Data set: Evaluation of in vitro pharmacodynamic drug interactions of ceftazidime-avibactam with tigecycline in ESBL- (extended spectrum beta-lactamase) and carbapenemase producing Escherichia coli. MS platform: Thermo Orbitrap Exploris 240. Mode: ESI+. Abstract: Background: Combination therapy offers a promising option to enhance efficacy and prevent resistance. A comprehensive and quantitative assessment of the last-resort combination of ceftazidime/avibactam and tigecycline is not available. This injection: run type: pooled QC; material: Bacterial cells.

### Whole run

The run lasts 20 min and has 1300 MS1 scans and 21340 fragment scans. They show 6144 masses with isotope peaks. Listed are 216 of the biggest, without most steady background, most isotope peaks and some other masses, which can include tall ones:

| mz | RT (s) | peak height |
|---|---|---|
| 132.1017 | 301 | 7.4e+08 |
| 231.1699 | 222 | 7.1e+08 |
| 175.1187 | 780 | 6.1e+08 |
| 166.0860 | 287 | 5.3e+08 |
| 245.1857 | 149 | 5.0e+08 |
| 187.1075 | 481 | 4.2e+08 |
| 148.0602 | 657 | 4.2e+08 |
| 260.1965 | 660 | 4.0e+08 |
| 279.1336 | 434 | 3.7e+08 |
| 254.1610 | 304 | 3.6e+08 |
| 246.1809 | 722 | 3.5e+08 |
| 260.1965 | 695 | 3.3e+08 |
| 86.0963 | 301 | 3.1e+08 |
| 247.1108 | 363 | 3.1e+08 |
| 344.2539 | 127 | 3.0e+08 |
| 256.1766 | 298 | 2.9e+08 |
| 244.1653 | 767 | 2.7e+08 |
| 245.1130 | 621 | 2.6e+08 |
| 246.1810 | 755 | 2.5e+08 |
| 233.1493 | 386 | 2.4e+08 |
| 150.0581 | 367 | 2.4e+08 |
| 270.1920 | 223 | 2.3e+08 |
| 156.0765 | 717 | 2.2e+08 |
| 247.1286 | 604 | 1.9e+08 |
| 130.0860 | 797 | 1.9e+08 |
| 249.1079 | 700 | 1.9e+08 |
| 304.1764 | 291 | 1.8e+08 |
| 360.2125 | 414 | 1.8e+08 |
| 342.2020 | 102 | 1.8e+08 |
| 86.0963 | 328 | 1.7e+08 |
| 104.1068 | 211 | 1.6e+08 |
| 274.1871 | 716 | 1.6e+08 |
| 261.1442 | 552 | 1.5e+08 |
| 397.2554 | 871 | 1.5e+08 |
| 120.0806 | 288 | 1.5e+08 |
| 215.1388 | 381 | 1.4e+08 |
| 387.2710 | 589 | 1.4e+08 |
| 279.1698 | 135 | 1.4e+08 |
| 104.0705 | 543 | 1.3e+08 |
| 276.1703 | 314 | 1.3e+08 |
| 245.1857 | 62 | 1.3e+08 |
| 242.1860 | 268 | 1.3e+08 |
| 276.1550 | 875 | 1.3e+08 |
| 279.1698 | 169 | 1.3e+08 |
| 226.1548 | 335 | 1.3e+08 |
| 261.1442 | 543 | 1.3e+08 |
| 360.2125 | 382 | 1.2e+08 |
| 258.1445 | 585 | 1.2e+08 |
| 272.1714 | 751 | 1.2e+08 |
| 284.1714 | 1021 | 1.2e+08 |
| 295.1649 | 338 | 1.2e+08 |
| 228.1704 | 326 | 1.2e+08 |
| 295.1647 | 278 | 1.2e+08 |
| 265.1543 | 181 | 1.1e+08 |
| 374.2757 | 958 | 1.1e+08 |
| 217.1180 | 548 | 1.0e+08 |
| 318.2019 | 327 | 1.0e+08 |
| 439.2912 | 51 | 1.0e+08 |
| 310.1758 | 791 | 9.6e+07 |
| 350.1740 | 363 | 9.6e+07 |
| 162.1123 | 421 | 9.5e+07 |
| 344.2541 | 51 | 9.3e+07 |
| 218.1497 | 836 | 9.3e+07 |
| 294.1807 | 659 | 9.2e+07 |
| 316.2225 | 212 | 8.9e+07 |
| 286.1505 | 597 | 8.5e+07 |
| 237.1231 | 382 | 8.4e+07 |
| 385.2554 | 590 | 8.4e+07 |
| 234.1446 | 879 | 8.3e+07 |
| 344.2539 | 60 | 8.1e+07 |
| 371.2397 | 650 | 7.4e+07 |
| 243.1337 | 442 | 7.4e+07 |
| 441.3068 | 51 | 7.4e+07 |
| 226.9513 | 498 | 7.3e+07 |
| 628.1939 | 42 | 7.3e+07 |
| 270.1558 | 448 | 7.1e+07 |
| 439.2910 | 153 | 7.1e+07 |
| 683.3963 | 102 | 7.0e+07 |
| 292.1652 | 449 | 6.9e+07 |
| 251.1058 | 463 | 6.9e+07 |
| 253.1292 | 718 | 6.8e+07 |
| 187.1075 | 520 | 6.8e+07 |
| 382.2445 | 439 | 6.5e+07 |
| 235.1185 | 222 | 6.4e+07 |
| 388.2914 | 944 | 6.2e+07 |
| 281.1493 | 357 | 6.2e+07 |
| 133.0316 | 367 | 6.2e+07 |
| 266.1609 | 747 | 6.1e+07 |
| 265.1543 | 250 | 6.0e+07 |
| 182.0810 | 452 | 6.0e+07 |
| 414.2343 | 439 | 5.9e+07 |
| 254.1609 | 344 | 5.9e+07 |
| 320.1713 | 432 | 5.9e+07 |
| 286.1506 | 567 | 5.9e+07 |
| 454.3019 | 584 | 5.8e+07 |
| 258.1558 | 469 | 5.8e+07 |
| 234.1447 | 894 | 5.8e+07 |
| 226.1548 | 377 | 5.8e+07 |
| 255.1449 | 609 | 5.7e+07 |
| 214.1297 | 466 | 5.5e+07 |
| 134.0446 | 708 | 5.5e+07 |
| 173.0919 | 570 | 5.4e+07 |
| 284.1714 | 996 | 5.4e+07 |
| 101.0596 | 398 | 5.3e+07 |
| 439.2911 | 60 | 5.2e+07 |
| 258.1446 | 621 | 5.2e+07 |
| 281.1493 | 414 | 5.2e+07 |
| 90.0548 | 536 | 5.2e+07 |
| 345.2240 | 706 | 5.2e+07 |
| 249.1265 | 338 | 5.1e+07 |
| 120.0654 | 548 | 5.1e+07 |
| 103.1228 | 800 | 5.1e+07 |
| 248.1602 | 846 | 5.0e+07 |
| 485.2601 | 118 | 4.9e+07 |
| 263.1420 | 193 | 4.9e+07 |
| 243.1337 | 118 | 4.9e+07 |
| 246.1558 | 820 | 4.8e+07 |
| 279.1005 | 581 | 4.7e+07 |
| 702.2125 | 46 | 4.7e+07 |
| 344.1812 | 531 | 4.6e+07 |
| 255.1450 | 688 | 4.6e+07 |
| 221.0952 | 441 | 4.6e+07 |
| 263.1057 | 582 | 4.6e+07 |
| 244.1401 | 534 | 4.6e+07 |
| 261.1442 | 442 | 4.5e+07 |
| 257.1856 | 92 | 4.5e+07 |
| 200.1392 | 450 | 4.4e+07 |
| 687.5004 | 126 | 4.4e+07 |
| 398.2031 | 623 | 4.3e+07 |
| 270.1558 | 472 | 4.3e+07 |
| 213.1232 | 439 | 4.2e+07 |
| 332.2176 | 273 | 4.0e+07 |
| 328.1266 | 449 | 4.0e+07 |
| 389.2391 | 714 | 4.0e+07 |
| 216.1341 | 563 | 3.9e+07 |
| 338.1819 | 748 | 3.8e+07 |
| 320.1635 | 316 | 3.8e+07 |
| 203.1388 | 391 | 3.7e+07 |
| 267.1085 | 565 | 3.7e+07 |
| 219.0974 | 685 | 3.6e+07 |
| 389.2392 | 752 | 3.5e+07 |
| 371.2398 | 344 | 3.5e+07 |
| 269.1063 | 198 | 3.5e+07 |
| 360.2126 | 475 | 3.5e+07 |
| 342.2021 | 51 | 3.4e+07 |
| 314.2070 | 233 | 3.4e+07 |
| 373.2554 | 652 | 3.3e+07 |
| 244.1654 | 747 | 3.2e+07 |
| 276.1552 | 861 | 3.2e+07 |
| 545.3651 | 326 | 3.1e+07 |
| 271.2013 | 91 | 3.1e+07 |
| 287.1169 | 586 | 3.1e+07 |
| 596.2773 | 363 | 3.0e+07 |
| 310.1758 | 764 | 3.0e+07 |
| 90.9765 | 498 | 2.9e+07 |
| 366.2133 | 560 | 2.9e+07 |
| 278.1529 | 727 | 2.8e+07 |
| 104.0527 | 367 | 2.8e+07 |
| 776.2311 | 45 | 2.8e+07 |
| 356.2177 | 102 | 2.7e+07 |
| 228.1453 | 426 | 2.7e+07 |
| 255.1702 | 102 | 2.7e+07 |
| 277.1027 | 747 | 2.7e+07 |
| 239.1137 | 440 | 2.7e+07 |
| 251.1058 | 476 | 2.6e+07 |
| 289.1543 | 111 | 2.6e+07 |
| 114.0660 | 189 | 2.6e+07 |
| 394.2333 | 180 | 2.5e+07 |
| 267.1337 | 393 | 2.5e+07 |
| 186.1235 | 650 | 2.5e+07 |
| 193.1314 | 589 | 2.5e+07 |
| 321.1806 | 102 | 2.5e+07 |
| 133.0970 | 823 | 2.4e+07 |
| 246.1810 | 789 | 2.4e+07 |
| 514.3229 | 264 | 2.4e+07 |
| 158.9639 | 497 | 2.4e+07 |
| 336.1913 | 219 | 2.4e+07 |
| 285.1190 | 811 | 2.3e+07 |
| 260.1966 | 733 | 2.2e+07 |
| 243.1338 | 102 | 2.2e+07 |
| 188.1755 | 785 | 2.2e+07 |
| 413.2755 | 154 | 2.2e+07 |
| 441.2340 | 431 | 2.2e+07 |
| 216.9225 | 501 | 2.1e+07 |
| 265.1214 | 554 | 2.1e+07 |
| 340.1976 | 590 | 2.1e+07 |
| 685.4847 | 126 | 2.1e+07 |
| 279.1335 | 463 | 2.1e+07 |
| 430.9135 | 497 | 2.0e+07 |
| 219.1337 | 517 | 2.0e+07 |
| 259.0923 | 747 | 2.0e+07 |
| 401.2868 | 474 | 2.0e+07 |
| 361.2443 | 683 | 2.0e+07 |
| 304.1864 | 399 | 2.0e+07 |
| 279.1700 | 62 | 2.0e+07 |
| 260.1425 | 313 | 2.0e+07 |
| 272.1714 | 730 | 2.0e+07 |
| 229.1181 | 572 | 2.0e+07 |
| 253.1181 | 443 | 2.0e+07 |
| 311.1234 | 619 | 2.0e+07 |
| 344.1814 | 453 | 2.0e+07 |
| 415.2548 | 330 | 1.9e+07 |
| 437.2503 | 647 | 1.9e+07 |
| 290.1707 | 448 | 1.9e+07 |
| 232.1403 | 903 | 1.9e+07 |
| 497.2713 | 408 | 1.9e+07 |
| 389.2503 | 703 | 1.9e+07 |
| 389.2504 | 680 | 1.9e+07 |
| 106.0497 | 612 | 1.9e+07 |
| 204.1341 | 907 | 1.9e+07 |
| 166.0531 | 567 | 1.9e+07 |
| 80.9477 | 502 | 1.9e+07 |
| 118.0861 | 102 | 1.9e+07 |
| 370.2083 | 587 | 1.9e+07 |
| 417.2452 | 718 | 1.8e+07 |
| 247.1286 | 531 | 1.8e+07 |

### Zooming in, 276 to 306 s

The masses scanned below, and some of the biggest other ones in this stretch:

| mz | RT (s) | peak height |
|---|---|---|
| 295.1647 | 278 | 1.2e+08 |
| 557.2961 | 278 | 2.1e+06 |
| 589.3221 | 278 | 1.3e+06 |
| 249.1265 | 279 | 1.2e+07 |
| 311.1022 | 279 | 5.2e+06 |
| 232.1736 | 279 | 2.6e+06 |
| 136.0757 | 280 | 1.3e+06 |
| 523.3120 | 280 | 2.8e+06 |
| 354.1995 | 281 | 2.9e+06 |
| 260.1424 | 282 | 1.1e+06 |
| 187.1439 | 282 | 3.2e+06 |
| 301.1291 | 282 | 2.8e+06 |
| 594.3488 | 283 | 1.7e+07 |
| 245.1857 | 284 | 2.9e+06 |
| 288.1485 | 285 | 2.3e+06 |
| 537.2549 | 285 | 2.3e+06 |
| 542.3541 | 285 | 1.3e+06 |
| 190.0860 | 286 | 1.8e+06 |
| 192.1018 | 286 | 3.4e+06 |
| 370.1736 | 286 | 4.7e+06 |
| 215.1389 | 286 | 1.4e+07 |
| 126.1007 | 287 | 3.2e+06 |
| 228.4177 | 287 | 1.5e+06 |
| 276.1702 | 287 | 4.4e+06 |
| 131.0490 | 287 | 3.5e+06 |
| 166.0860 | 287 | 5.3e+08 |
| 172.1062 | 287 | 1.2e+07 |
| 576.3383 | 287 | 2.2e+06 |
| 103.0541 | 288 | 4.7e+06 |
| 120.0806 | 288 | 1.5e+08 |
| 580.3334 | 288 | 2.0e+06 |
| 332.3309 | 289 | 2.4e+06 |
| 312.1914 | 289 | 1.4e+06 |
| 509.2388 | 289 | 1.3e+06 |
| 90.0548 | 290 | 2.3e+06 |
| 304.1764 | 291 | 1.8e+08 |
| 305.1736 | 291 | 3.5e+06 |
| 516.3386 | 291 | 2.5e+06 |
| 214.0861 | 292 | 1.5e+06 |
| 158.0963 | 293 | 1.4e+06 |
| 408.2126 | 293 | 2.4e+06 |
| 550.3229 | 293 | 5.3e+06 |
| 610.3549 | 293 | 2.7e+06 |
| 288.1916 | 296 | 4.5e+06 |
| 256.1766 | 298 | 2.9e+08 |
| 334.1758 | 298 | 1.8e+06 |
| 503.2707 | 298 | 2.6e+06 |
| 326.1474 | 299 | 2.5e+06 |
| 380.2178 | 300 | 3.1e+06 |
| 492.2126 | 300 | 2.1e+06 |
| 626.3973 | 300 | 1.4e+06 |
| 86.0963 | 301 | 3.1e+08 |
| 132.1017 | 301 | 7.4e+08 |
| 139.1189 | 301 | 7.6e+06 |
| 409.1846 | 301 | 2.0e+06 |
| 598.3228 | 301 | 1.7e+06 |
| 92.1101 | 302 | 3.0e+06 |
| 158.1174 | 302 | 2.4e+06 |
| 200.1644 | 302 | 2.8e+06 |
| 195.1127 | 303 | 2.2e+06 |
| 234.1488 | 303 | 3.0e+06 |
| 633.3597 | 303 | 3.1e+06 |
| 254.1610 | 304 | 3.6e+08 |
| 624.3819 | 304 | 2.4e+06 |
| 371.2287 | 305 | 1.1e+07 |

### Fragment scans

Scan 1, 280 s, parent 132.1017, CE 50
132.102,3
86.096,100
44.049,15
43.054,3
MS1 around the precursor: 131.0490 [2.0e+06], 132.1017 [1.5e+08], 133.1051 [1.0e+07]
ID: Tentative: Leucine (C6H13NO2, [M+H]+), CC(C)CC(N)C(=O)O, or a close isomer. The isomer Norleucine (CCCCC(N)C(=O)O) fits about as well.
Annotated peaks:
  43.054 C3H7+ (C3H7NO2 lost)
  44.049 C2H6N+ (C4H8O2 lost)
  86.096 C5H12N+ (CH2O2 lost)
  132.102 C6H14NO2+ precursor

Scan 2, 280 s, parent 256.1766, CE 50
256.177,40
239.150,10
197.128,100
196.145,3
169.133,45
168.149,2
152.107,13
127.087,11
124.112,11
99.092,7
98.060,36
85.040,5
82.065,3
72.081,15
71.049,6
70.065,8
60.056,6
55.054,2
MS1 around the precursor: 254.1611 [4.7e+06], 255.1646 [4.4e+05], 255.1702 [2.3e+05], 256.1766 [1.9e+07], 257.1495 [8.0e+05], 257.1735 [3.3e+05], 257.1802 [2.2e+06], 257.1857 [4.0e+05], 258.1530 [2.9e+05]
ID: Likely formula C11H21N5O2 ([M+H]+, ion C11H22N5O2+).
Ranked candidates for C11H21N5O2 [M+H]+:
  CC(C)C1NC(=O)C(CCCNC(=N)N)NC1=O (in silico) (0.20)
  not listed (0.80)
Annotated peaks:
  70.065 C4H8N+
  71.049 C4H7O+
  72.081 C4H10N+
  85.040 C3H5N2O+
  98.060 C5H8NO+
  99.092 C5H11N2+
  124.112 C8H14N+
  127.087 C6H11N2O+
  152.107 C9H14NO+
  169.133 C9H17N2O+ (C2H5N3O lost)
  197.128 C10H17N2O2+ (CH5N3 lost)
  239.150 C11H19N4O2+ (NH3 lost)
  256.177 C11H22N5O2+ precursor

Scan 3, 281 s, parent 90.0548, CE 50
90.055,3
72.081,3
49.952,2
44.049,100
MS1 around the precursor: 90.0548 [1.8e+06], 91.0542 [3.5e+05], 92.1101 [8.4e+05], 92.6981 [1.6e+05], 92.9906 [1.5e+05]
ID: Ion formula C3H8NO2+; adduct and structure open. May be an in-source fragment.
Annotated peaks:
  44.049 C2H6N+ (CH2O2 lost)
  90.055 C3H8NO2+ precursor

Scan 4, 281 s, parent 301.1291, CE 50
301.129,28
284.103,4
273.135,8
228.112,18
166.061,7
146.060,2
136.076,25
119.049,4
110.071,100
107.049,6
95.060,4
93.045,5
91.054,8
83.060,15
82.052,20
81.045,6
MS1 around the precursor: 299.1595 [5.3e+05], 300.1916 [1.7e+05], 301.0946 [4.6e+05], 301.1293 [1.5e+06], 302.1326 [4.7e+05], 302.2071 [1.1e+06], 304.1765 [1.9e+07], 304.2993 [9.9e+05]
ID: Likely formula C15H16N4O3 ([M+H]+, ion C15H17N4O3+).
Ranked candidates:
  O=C1NC(Cc2cnc[nH]2)C(=O)NC1Cc1ccc(O)cc1 as [M+H]+ (in silico) (0.19)
  YH dipeptide, NC(Cc1ccc(O)cc1)C(=O)NC(Cc1cnc[nH]1)C(=O)O as [M+H-H2O]+ (0.05)
  not listed (0.76)
Annotated peaks:
  81.045 C4H5N2+
  83.060 C4H7N2+
  91.054 C7H7+
  93.045 C5H5N2+
  107.049 C7H7O+
  110.071 C5H8N3+
  119.049 C8H7O+
  136.076 C8H10NO+
  166.061 C7H8N3O2+
  228.112 C13H14N3O+ (C2H3NO2 lost)
  273.135 C14H17N4O2+ (CO lost)
  284.103 C15H14N3O3+ (NH3 lost)
  301.129 C15H17N4O3+ precursor

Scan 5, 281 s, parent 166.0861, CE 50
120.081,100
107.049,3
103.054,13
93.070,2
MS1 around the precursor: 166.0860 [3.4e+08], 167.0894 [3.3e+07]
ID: Phenylalanine, C9H11NO2, [M+H]+, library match (level 2). SMILES C(=O)(O)C(N)Cc1ccccc1.
Annotated peaks:
  93.070 C7H9+ (C2H3NO2 lost)
  103.054 C8H7+ (CH5NO2 lost)
  107.049 C7H7O+ (C2H5NO lost)
  120.081 C8H10N+ (CH2O2 lost)

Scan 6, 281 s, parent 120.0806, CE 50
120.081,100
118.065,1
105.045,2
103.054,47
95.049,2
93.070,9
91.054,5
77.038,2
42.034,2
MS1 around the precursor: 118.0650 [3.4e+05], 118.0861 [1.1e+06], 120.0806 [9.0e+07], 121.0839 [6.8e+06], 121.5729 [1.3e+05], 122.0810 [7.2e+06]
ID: Comes out with scan 5, which has this ion among its fragments, so it may be a piece formed before the scan. Without that clue: Ion formula C8H10N+; adduct and structure open. May be an in-source fragment.
Annotated peaks:
  91.054 C7H7+ (CH3N lost)
  93.070 C7H9+ (HCN lost)
  103.054 C8H7+ (NH3 lost)
  120.081 C8H10N+ precursor

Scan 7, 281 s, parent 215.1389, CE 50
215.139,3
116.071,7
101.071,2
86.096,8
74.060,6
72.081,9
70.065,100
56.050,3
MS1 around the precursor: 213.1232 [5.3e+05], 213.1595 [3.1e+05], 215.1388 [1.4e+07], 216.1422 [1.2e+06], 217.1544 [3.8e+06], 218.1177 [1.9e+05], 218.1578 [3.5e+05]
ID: C10H18N2O3, seen as [M+H]+. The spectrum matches H-Pro-Val-OH, C1CCC(C(=O)NC(C(=O)O)C(C)C)N1 (MSI level 2). A positional isomer or stereoisomer could give the same spectrum.
Annotated peaks:
  70.065 C4H8N+ pyrrolinium (proline/pyrrolidine immonium)
  72.081 C4H10N+ valine immonium
  74.060 C3H8NO+
  86.096 C5H12N+
  116.071 C5H10NO2+ (piece *NC(C(=O)O)C(C)C)
  215.139 C10H19N2O3+ precursor

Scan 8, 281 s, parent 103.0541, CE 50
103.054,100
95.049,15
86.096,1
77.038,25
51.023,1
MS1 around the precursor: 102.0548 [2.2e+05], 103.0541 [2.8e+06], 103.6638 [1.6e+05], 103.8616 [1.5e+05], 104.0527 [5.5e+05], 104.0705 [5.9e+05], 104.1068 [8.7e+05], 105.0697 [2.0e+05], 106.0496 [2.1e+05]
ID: Elutes with scan 5, which has this ion among its fragments, so it may be a piece broken off in the ion source. Without that clue: Ion formula C8H7+; adduct and structure open.
Annotated peaks:
  77.038 C6H5+ (C2H2 lost)
  103.054 C8H7+ precursor

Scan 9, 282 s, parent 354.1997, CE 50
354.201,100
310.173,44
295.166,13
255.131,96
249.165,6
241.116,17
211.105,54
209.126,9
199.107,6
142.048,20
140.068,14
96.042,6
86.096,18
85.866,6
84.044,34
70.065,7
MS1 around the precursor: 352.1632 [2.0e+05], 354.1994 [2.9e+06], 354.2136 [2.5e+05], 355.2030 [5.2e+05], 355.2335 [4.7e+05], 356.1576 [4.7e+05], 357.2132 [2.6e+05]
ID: Likely formula C15H29N3O5 ([M+Na]+, ion C15H29N3NaO5+).
Annotated peaks:
  70.065 C4H8N+
  84.044 C4H6NO+
  86.096 C5H12N+
  96.042 C3H7NNaO+
  140.068 C5H11NNaO2+
  142.048 C4H9NNaO3+
  199.107 C9H15N2O3+
  209.126 C9H18N2NaO2+
  211.105 C8H16N2NaO3+
  241.116 C9H18N2NaO4+
  255.131 C10H20N2NaO4+ (C5H9NO lost)
  295.166 C15H23N2O4+
  310.173 C13H25N3NaO4+ (C2H4O lost)
  354.201 C15H29N3NaO5+ precursor

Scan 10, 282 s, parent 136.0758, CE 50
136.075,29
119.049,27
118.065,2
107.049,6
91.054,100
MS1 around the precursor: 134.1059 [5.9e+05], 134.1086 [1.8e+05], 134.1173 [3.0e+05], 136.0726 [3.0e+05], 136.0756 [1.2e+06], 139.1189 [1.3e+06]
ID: Elutes with scan 4, whose fragments include this mass, so it may be a piece formed before the scan. From this scan alone: Ion formula C8H10NO+; adduct and structure open. May be an in-source fragment.
Annotated peaks:
  91.054 C7H7+ (CH3NO lost)
  107.049 C7H7O+ (CH3N lost)
  119.049 C8H7O+ (NH3 lost)
  136.075 C8H10NO+ precursor

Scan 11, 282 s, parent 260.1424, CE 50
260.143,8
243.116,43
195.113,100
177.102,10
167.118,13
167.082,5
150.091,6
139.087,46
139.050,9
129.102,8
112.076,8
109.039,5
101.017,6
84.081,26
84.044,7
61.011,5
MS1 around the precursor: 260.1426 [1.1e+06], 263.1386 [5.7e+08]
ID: Likely formula C11H21N3O2S ([M+H]+, ion C11H22N3O2S+).
Annotated peaks:
  61.011 C2H5S+
  84.044 C4H6NO+
  84.081 C5H10N+
  101.017 C3H5N2S+
  109.039 C5H5N2O+
  112.076 C6H10NO+
  129.102 C6H13N2O+
  139.050 C6H7N2O2+
  139.087 C7H11N2O+
  150.091 C9H12NO+
  167.118 C9H15N2O+ (C2H7NOS lost)
  177.102 C10H13N2O+
  195.113 C10H15N2O2+
  243.116 C11H19N2O2S+ (NH3 lost)
  260.143 C11H22N3O2S+ precursor

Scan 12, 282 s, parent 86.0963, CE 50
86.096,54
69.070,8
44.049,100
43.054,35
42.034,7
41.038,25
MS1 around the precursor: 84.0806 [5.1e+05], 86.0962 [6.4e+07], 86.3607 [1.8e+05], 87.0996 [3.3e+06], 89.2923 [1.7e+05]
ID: Elutes with scan 1, which has this ion among its fragments, so it may be a piece formed before the scan. From this scan alone: Ion formula C5H12N+; adduct and structure open. May be an in-source fragment.
Annotated peaks:
  41.038 C3H5+ (C2H7N lost)
  42.034 C2H4N+ (C3H8 lost)
  43.054 C3H7+ (C2H5N lost)
  44.049 C2H6N+ (C3H6 lost)
  69.070 C5H9+ (NH3 lost)
  86.096 C5H12N+ precursor

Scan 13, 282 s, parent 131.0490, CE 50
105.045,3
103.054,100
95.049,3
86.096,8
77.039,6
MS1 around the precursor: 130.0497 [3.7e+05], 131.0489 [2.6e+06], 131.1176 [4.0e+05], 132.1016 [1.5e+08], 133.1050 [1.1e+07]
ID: Ion formula C9H7O+; adduct and structure open.
Annotated peaks:
  77.039 C6H5+ (C3H2O lost)
  103.054 C8H7+ (CO lost)

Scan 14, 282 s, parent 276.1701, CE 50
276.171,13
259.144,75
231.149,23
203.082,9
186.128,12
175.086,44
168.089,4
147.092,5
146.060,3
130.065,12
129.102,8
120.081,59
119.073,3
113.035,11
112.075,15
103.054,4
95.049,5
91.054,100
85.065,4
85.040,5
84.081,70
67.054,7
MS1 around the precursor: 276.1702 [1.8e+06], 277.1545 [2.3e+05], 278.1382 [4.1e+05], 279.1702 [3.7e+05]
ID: Likely formula C15H21N3O2 ([M+H]+, ion C15H22N3O2+).
Ranked candidates for C15H21N3O2 [M+H]+:
  3-(4-aminobutyl)-6-benzylpiperazine-2,5-dione, NCCCCC1NC(=O)C(Cc2ccccc2)NC1=O (0.17)
  CC(C)(N)CC1NC(=O)C(Cc2ccccc2)NC1=O (in silico) (0.05)
  not listed (0.78)
Annotated peaks:
  67.054 C5H7+
  84.081 C5H10N+
  85.040 C3H5N2O+
  91.054 C7H7+
  95.049 C6H7O+
  112.075 C6H10NO+
  113.035 C4H5N2O2+
  120.081 C8H10N+
  129.102 C6H13N2O+
  130.065 C9H8N+
  147.092 C9H11N2+
  175.086 C10H11N2O+
  186.128 C13H16N+ (C2H6N2O2 lost)
  203.082 C11H11N2O2+ (C4H11N lost)
  231.149 C14H19N2O+ (CH3NO lost)
  259.144 C15H19N2O2+ (NH3 lost)
  276.171 C15H22N3O2+ precursor

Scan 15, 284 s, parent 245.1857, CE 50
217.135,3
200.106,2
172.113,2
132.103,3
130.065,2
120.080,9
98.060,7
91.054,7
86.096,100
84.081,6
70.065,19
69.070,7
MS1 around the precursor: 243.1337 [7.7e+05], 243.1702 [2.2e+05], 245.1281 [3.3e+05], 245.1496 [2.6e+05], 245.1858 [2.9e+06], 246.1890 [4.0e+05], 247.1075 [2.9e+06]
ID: [M+H]+ of C12H24N2O3; a weak lead is H-Leu-Ile-OH, CCC(C)C(NC(=O)C(N)CC(C)C)C(=O)O or something close to it. Likely class: Carboxylic acids and derivatives.
Annotated peaks:
  69.070 C5H9+
  70.065 C4H8N+
  84.081 C5H10N+
  86.096 C5H12N+
  91.054 C7H7+
  98.060 C5H8NO+
  120.080 C8H10N+

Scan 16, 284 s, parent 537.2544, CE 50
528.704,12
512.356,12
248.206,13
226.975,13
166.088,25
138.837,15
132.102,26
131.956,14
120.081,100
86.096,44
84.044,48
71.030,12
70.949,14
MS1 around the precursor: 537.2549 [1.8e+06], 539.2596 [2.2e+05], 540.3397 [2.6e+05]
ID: Likely formula C25H36N4O9 ([M+H]+, ion C25H37N4O9+). A better scan would help confirm this.
Annotated peaks:
  84.044 C4H6NO+
  86.096 C5H12N+
  120.081 C8H10N+
  132.102 C6H14NO2+

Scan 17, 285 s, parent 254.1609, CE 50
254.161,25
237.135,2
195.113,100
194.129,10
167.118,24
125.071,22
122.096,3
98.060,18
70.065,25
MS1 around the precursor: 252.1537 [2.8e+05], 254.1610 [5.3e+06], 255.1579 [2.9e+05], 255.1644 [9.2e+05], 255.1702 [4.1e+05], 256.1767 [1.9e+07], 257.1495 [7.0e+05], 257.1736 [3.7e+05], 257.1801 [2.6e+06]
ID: [M+H]+ of C11H19N5O2; a weak lead is Verpacamide A, NC(N)=NCCCC1NC(=O)C2CCCN2C1=O or something close to it. Likely class: Carboxylic acids and derivatives.
Annotated peaks:
  70.065 C4H8N+
  98.060 C5H8NO+
  125.071 C6H9N2O+
  167.118 C9H15N2O+ (C2H5N3O lost)
  194.129 C10H16N3O+ (CH4N2O lost)
  195.113 C10H15N2O2+ (CH5N3 lost)
  254.161 C11H20N5O2+ precursor

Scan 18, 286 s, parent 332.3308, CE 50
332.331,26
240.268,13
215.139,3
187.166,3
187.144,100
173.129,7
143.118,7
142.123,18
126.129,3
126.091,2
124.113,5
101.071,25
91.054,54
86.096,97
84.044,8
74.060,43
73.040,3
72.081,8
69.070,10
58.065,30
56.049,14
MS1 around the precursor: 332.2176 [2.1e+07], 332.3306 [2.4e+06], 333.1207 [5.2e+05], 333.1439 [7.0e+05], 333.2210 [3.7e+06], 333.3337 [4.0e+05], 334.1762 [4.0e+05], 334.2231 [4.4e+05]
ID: Tentative composition C23H42N+. The spectrum may be mixed.
Annotated peaks:
  56.049 C3H6N+
  58.065 C3H8N+
  69.070 C5H9+
  72.081 C4H10N+
  86.096 C5H12N+
  91.054 C7H7+
  124.113 C8H14N+
  240.268 C16H34N+ (C7H8 lost)
  332.331 C23H42N+ precursor

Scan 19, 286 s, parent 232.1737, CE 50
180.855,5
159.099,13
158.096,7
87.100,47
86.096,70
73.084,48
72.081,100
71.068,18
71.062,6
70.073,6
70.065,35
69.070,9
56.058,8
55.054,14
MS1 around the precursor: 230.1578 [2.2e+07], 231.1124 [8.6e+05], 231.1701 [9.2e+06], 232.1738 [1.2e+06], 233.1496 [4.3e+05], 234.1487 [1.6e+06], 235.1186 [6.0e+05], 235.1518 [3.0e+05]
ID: [M+H]+ of C11H22N2O3; a weak lead is ValylIsoleucine, CCC(C)C(NC(=O)C(N)C(C)C)C(=O)O or something close to it. What was isolated is the M+1 isotope of that ion.

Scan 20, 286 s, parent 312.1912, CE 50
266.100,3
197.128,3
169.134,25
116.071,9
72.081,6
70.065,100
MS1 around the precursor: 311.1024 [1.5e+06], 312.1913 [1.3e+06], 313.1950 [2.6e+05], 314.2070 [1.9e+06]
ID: [M+H]+ of C15H25N3O4; a weak lead is Pro-Val-Pro, CC(C)C(NC(=O)C1CCCN1)C(=O)N1CCCC1C(=O)O or something close to it.
Annotated peaks:
  70.065 C4H8N+
  72.081 C4H10N+
  116.071 C5H10NO2+
  169.134 C9H17N2O+

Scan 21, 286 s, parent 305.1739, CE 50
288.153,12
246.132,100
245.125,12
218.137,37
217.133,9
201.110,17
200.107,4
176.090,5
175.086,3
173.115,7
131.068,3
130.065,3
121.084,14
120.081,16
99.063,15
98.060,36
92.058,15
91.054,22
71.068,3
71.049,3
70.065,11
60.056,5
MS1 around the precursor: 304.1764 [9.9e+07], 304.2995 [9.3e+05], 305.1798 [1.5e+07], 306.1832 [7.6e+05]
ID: Tentative composition C11H25N6O2S+. This ion alone may not settle the call. Some main peaks are unassigned, so the spectrum may be mixed. The spectrum may be mixed.

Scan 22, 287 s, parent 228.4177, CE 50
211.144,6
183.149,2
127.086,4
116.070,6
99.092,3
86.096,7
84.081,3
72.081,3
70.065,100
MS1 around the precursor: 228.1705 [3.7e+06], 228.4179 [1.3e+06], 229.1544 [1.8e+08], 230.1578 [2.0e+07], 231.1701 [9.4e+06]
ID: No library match. Formula: undetermined. The spectrum may be mixed.

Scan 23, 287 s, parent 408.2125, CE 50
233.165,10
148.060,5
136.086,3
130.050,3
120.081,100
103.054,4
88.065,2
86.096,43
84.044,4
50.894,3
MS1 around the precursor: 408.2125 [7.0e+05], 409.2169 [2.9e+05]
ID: Likely formula C20H29N3O6 ([M+H]+, ion C20H30N3O6+).
Ranked candidates for C20H29N3O6 [M+H]+:
  Leu-Phe-Glu, CC(C)CC(N)C(=O)NC(Cc1ccccc1)C(=O)NC(CCC(=O)O)C(=O)O (0.28)
  Ile-Phe-Glu, CCC(C)C(N)C(=O)NC(Cc1ccccc1)C(=O)NC(CCC(=O)O)C(=O)O (0.17)
  not listed (0.55)
Annotated peaks:
  86.096 C5H12N+
  120.081 C8H10N+
  148.060 C5H10NO4+
  233.165 C14H21N2O+

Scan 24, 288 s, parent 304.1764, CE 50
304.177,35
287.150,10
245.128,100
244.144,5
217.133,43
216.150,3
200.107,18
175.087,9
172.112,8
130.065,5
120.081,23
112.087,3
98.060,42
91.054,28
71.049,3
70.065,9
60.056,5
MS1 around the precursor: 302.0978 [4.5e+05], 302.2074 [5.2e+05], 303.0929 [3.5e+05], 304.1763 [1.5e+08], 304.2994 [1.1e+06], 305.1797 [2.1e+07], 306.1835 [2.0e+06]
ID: [M+H]+ of C15H21N5O2; probably N=C(N)NCCCC1NC(=O)C(Cc2ccccc2)NC1=O or a near isomer.
Annotated peaks:
  70.065 C4H8N+
  91.054 C7H7+
  98.060 C5H8NO+
  120.081 C8H10N+
  130.065 C9H8N+
  172.112 C12H14N+
  175.087 C10H11N2O+
  200.107 C13H14NO+
  217.133 C13H17N2O+ (C2H5N3O lost)
  244.144 C14H18N3O+ (CH4N2O lost)
  245.128 C14H17N2O2+ (CH5N3 lost)
  287.150 C15H19N4O2+ (NH3 lost)
  304.177 C15H22N5O2+ precursor

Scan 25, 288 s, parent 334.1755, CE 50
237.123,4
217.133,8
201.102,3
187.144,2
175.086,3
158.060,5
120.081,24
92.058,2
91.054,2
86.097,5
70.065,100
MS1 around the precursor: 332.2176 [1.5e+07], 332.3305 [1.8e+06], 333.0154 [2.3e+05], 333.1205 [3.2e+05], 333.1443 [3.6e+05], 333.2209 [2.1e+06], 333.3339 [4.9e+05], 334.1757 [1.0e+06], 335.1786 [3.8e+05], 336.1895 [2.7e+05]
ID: [M+H]+ of C17H23N3O4; a weak lead is Pro-Phe-Ala, CC(NC(=O)C(Cc1ccccc1)NC(=O)C1CCCN1)C(=O)O or something close to it.
Annotated peaks:
  70.065 C4H8N+
  86.097 C5H12N+
  120.081 C8H10N+
  158.060 C10H8NO+
  217.133 C13H17N2O+

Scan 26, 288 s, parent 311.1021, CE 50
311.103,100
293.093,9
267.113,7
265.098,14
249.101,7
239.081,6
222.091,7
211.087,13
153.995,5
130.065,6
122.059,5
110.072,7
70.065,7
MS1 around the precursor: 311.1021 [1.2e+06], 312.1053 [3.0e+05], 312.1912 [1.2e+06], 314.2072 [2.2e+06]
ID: Ion formula C17H15N2O4+; adduct and structure open.
Annotated peaks:
  70.065 C4H8N+
  122.059 C7H8NO+
  130.065 C9H8N+
  211.087 C13H11N2O+
  222.091 C15H12NO+ (C2H3NO3 lost)
  239.081 C14H11N2O2+ (C3H4O2 lost)
  265.098 C16H13N2O2+ (CH2O2 lost)
  267.113 C16H15N2O2+ (CO2 lost)
  311.103 C17H15N2O4+ precursor

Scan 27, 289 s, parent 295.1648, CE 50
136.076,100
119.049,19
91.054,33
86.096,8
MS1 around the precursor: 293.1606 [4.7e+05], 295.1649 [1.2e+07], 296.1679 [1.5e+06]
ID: H-Tyr-Leu-OH, CC(C)CC(NC(=O)C(N)Cc1ccc(O)cc1)C(=O)O or a close isomer (C15H22N2O4, [M+H]+). Likely class: Carboxylic acids and derivatives.
Ranked candidates for C15H22N2O4 [M+H]+:
  H-Tyr-Leu-OH, CC(C)CC(NC(=O)C(N)Cc1ccc(O)cc1)C(=O)O (0.40)
  H-Tyr-Ile-OH, CCC(C)C(NC(=O)C(N)Cc1ccc(O)cc1)C(=O)O (0.09)
  not listed (0.51)
Annotated peaks:
  86.096 C5H12N+
  91.054 C7H7+
  119.049 C8H7O+
  136.076 C8H10NO+

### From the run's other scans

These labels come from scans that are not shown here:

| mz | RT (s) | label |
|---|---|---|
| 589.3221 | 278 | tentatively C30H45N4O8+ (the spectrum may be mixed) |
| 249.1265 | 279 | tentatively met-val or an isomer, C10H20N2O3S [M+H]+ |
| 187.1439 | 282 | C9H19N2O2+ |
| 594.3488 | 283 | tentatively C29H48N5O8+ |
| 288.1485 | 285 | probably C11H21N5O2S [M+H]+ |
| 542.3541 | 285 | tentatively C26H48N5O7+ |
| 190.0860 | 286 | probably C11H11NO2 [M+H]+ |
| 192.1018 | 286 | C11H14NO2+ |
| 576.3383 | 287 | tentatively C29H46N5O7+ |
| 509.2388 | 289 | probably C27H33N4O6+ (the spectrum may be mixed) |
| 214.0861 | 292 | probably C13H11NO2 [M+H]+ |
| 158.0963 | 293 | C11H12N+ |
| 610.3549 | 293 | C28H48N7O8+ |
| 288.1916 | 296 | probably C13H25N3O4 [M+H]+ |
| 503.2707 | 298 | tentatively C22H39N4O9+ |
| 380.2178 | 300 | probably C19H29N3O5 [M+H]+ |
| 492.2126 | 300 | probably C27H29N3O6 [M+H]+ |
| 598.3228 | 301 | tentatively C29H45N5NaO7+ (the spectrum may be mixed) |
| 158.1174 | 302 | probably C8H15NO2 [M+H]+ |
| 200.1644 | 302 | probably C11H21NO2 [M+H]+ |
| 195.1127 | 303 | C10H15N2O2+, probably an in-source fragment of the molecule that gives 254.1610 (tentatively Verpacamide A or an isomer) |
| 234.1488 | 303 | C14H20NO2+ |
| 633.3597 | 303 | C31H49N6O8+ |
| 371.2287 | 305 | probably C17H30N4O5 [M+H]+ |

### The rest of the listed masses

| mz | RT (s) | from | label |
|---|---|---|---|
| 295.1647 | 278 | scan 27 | H-Tyr-Leu-OH or an isomer, C15H22N2O4 [M+H]+ |
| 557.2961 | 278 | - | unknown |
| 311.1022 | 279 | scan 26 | C17H15N2O4+ |
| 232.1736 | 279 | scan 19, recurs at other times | perhaps an isotope peak of C11H23N2O3+ (perhaps background, or a peak's tail) |
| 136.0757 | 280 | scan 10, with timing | C8H10NO+, probably an in-source fragment of the molecule that gives 295.1647 (H-Tyr-Leu-OH or an isomer) |
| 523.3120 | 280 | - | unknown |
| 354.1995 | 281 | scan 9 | probably C15H29N3O5 [M+Na]+ |
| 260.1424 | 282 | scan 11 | probably C11H21N3O2S [M+H]+ |
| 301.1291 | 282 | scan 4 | probably C15H16N4O3 [M+H]+ |
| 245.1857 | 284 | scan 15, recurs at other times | tentatively H-Leu-Ile-OH or an isomer, C12H24N2O3 [M+H]+ (perhaps background, or a peak's tail) |
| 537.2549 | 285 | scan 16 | probably C25H36N4O9 [M+H]+ |
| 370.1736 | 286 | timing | probably [M+K]+ of the molecule that gives 354.1995 (C15H29N3O5) |
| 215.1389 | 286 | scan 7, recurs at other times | putatively H-Pro-Val-OH, C10H18N2O3 [M+H]+ (perhaps background, or a peak's tail) |
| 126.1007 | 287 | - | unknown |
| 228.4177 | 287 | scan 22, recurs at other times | unknown (perhaps background, or a peak's tail) |
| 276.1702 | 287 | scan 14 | probably C15H21N3O2 [M+H]+ |
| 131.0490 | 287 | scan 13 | C9H7O+ |
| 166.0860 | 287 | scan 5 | putatively Phenylalanine, C9H11NO2 [M+H]+ |
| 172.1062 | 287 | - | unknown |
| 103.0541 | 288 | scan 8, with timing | C8H7+, probably an in-source fragment of the molecule that gives 166.0860 (putatively Phenylalanine) |
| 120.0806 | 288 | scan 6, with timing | C8H10N+, probably an in-source fragment of the molecule that gives 166.0860 (putatively Phenylalanine) |
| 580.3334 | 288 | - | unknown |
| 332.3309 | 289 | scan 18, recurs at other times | tentatively C23H42N+ (the spectrum may be mixed) (perhaps background, or a peak's tail) |
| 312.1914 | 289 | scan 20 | tentatively Pro-Val-Pro or an isomer, C15H25N3O4 [M+H]+ |
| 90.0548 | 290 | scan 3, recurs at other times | C3H8NO2+ (perhaps background, or a peak's tail) |
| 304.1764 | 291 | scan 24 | likely N=C(N)NCCCC1NC(=O)C(Cc2ccccc2)NC1=O or an isomer, C15H21N5O2 [M+H]+ |
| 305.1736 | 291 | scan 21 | tentatively C11H25N6O2S+ (the spectrum may be mixed) |
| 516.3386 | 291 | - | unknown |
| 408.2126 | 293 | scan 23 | probably C20H29N3O6 [M+H]+ |
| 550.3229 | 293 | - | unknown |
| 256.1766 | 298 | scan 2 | probably C11H21N5O2 [M+H]+ |
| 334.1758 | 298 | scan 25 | tentatively Pro-Phe-Ala or an isomer, C17H23N3O4 [M+H]+ |
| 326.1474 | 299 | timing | probably [M+K]+ of the molecule that gives 288.1916 (C13H25N3O4) |
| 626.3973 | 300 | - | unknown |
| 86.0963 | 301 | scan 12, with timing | C5H12N+, probably an in-source fragment of the molecule that gives 132.1017 (tentatively Leucine or an isomer) |
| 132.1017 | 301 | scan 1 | tentatively Leucine or an isomer, C6H13NO2 [M+H]+ |
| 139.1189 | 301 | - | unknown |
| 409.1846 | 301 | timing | probably [M+K]+ of the molecule that gives 371.2287 (C17H30N4O5) |
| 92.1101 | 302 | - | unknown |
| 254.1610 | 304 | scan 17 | tentatively Verpacamide A or an isomer, C11H19N5O2 [M+H]+ |
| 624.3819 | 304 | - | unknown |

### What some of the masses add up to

- At 278 s, 2 masses probably come from one molecule, H-Tyr-Leu-OH or an isomer (C15H22N2O4): 295.1647 [M+H]+ and 136.0757 fragment.
- At 281 s, 2 masses probably come from one molecule, C15H29N3O5: 354.1995 [M+Na]+ and 370.1736 [M+K]+.
- At 287 s, 3 masses probably come from one molecule, putatively Phenylalanine (C9H11NO2): 166.0860 [M+H]+, 103.0541 fragment and 120.0806 fragment.
- At 296 s, 2 masses probably come from one molecule, C13H25N3O4: 288.1916 [M+H]+ and 326.1474 [M+K]+.
- At 301 s, 2 masses probably come from one molecule, tentatively Leucine or an isomer (C6H13NO2): 132.1017 [M+H]+ and 86.0963 fragment.
- At 304 s, 2 masses probably come from one molecule, tentatively Verpacamide A or an isomer (C11H19N5O2): 254.1610 [M+H]+ and 195.1127 fragment.
- At 305 s, 2 masses probably come from one molecule, C17H30N4O5: 371.2287 [M+H]+ and 409.1846 [M+K]+.